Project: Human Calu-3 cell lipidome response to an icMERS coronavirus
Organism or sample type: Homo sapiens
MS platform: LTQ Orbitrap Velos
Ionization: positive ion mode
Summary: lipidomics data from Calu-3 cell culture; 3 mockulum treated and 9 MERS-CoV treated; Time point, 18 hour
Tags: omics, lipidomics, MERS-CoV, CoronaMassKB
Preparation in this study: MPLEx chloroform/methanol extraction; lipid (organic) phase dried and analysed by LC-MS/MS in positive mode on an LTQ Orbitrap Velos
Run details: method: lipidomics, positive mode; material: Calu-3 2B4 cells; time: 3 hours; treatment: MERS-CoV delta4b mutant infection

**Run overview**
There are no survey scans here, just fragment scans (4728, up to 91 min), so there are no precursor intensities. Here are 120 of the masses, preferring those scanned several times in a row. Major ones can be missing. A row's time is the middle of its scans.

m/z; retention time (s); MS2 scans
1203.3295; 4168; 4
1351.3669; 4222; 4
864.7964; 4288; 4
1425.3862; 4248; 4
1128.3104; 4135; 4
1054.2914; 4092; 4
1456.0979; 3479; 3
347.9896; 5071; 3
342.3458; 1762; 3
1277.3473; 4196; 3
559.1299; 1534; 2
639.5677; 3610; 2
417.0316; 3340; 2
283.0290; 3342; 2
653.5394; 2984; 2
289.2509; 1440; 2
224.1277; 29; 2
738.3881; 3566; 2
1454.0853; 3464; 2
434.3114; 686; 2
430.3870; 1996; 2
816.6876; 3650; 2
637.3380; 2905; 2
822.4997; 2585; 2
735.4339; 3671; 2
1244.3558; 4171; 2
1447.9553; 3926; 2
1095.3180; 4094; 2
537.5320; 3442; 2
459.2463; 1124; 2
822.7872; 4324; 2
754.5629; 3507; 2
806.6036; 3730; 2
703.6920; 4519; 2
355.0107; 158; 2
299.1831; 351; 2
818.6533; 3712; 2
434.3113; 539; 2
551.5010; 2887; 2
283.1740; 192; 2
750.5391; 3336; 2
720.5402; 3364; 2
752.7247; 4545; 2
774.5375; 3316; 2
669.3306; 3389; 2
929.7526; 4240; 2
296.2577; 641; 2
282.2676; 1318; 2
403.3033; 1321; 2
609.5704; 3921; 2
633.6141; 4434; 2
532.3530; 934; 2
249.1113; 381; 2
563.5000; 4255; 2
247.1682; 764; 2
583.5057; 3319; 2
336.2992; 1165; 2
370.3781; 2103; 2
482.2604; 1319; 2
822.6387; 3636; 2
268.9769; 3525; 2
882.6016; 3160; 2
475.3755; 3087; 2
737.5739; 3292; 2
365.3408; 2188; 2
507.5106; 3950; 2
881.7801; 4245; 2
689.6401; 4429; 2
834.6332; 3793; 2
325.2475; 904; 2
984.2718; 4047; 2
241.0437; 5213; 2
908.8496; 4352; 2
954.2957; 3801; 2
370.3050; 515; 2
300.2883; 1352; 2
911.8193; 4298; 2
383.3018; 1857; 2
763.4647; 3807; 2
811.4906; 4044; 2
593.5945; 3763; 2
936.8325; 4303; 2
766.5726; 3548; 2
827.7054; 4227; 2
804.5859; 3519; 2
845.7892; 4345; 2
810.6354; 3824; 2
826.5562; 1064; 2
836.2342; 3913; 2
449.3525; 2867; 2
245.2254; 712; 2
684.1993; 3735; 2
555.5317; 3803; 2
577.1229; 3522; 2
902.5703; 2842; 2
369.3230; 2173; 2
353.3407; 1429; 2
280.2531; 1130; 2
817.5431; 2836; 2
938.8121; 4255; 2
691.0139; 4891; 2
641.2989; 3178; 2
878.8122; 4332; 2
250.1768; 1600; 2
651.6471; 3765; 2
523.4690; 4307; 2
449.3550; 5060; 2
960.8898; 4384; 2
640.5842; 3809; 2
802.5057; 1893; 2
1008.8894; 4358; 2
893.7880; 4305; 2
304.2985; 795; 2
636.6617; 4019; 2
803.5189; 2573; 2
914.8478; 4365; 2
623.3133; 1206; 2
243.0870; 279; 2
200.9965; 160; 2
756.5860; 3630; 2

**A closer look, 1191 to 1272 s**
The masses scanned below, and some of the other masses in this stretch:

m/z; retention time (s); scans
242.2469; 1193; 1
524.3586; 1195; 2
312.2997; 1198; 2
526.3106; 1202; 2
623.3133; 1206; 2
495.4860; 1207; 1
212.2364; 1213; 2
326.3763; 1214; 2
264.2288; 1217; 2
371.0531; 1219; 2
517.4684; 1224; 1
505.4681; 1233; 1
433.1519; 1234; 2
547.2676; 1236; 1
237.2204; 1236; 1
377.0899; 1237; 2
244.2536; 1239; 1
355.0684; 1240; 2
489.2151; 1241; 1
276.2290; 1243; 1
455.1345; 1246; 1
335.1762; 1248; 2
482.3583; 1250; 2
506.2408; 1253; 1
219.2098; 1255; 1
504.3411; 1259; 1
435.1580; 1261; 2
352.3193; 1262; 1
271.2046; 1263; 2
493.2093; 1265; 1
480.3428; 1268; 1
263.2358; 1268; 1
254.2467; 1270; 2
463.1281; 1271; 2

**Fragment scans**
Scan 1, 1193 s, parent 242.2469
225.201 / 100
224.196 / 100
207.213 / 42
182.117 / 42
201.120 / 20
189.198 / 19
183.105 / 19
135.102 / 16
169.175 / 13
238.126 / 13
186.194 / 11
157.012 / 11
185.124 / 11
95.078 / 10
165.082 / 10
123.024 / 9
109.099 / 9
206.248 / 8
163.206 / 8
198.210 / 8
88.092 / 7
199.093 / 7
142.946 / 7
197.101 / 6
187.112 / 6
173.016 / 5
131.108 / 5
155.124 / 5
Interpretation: Ion formula probably C15H32NO+. Much of the strong signal is not assigned to this ion.

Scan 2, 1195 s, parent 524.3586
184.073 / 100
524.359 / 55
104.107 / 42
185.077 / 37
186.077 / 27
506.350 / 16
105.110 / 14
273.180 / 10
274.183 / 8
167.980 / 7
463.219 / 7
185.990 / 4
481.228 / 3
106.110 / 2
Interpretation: Ion formula probably C26H53NO7P+. The selected precursor is its M+2 isotope peak. (p = 0.88)

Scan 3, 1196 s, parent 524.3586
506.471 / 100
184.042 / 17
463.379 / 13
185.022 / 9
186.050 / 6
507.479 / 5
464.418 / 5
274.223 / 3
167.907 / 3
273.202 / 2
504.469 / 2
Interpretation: Ion formula probably C26H53NO7P+. The selected precursor is its M+2 isotope peak.

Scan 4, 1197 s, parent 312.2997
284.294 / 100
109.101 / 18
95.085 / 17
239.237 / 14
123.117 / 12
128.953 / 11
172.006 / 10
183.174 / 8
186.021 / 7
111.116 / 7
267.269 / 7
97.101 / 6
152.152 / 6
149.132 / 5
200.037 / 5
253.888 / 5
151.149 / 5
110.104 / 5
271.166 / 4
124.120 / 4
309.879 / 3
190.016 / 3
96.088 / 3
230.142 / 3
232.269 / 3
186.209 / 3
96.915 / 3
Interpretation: Formula candidates: C18H38N3O+ 0.37. Fragments with one fitting formula: 123.117 C9H15+, 111.116 C8H15+, 109.101 C8H13+, 97.101 C7H13+, 95.085 C7H11+.

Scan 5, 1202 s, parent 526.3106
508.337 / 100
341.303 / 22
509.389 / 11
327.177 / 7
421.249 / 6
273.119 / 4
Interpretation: Ion formula probably C24H49NO9P+. This scan alone may not settle the call. Much of the strong signal is not assigned to this ion.

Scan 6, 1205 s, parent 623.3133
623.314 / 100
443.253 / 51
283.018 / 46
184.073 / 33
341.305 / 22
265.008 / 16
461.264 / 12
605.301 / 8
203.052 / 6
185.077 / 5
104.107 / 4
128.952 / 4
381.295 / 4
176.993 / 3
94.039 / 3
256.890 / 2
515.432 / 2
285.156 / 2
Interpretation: Formula candidates: C25H48N6O10P+ 0.12. Neutral losses: C6H10O5 to 461.264, C6H12O6 to 443.253. Fragments with one fitting formula: 104.107 C5H14NO+, 94.039 C4H4N3+.

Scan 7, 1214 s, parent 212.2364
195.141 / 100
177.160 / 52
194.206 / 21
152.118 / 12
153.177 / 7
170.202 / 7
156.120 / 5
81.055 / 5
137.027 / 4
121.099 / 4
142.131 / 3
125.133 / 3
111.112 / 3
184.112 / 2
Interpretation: Ion formula probably C14H30N+. Much of the strong signal is not assigned to this ion.

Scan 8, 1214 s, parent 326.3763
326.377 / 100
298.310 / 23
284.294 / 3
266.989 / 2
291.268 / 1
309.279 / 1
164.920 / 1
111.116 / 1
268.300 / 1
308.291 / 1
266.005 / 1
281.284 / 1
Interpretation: Ion formula probably C22H48N+. This scan alone may not settle the call.

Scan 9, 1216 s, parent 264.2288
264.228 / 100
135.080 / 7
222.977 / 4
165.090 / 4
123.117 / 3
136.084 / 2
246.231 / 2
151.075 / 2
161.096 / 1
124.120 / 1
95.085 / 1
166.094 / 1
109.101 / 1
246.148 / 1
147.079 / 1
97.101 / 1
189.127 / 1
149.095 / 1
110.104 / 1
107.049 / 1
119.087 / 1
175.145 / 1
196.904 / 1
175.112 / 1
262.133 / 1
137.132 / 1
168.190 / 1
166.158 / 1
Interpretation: Fragments with one fitting formula: 97.101 C7H13+.

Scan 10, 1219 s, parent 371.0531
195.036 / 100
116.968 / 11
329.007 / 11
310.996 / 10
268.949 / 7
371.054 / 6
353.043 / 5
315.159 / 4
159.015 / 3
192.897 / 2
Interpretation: Likely metal adduct ion. (p = 0.78)

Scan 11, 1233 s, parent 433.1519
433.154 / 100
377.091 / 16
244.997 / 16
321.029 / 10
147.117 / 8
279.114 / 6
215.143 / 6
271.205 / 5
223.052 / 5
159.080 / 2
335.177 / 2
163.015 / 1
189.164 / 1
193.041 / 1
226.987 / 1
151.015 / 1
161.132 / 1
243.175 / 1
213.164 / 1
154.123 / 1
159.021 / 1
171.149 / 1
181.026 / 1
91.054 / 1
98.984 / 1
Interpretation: Formula candidates: C24H27NaO4P+ 0.14. Neutral losses: C4H8 to 377.091, H3PO4 to 335.177. Fragments with one fitting formula: 147.117 C11H15+.

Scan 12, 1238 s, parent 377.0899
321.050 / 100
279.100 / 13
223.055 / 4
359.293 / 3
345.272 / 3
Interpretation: Probably not a sample metabolite as such: calcium adduct ion, CaC17H21O7+. This scan alone may not settle the call. (p = 0.77)

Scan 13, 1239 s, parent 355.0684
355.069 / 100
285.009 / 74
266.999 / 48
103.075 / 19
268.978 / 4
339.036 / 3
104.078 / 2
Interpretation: Likely siloxane background ion. (p = 0.95)

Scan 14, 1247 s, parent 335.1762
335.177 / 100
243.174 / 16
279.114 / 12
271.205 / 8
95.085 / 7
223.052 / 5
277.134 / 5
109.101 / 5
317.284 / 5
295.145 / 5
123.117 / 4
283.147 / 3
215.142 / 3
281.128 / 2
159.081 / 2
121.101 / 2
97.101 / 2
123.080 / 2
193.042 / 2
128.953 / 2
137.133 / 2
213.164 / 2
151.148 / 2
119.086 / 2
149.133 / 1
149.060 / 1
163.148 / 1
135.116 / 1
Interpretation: Formula candidates: C20H28ClO2+ 0.12. Neutral losses: C4H8 to 279.114. Fragments with one fitting formula: 163.148 C12H19+, 151.148 C11H19+, 149.133 C11H17+, 137.133 C10H17+, 135.116 C10H15+, 123.117 C9H15+, 121.101 C9H13+, 119.086 C9H11+, 109.101 C8H13+, 97.101 C7H13+, 95.085 C7H11+.

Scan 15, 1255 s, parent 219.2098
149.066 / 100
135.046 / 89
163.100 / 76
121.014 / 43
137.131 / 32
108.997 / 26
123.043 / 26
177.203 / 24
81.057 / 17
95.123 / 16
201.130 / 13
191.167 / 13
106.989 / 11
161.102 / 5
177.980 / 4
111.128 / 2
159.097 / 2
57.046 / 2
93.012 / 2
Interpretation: Composition C16H27+; not identified further. This scan alone may not settle the call. Much of the strong signal is not assigned to this ion.

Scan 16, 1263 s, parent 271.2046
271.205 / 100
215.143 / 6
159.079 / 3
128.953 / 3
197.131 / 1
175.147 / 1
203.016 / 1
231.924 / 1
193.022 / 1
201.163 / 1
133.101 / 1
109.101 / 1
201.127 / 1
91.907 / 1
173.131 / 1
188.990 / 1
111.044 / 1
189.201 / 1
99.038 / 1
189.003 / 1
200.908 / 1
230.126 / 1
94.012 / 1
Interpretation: Ion formula probably C19H27O+.

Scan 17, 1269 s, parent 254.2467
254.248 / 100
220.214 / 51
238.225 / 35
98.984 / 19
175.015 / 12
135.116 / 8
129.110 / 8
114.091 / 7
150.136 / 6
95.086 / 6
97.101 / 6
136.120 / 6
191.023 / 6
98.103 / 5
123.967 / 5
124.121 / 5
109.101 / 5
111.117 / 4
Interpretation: Composition C16H32NO+; not identified further. This scan alone may not settle the call. Much of the strong signal is not assigned to this ion.

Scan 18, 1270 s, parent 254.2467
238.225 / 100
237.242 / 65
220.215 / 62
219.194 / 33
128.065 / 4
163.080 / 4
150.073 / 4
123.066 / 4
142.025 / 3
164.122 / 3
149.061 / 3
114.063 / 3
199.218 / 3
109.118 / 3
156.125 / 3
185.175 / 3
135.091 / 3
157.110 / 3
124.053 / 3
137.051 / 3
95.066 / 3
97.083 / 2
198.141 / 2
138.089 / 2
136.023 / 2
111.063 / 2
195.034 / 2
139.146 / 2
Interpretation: Composition C16H32NO+; not identified further. This scan alone may not settle the call. Much of the strong signal is not assigned to this ion.

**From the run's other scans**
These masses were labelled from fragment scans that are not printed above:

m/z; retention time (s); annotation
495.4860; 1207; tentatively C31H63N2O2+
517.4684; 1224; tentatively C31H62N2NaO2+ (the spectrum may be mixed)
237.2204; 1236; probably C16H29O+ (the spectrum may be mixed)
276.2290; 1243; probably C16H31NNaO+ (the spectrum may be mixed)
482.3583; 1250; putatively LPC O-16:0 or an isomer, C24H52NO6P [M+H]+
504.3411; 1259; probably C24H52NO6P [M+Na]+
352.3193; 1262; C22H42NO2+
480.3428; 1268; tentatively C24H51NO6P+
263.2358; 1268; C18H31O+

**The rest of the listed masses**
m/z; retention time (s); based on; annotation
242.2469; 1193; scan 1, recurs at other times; tentatively C15H32NO+ (the spectrum may be mixed) (perhaps background, or a peak's tail)
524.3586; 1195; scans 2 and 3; perhaps an isotope peak of C26H53NO7P+
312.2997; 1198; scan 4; unassigned
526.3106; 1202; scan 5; tentatively C24H49NO9P+ (the spectrum may be mixed)
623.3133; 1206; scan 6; unassigned
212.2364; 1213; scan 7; tentatively C14H30N+ (the spectrum may be mixed)
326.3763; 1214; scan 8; tentatively C22H48N+
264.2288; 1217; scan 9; unassigned
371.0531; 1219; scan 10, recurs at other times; probably a metal adduct ion (perhaps background, or a peak's tail)
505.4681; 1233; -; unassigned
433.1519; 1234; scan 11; unassigned
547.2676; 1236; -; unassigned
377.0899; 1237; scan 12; probably a calcium adduct ion
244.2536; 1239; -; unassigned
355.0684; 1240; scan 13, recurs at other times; probably a siloxane background ion (perhaps background, or a peak's tail)
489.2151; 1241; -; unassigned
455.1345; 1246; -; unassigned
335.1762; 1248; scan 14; unassigned
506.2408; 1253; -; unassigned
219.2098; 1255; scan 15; probably C16H27+ (the spectrum may be mixed)
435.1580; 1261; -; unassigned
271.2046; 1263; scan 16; tentatively C19H27O+
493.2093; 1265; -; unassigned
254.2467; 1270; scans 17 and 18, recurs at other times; probably C16H32NO+ (the spectrum may be mixed) (perhaps background, or a peak's tail)
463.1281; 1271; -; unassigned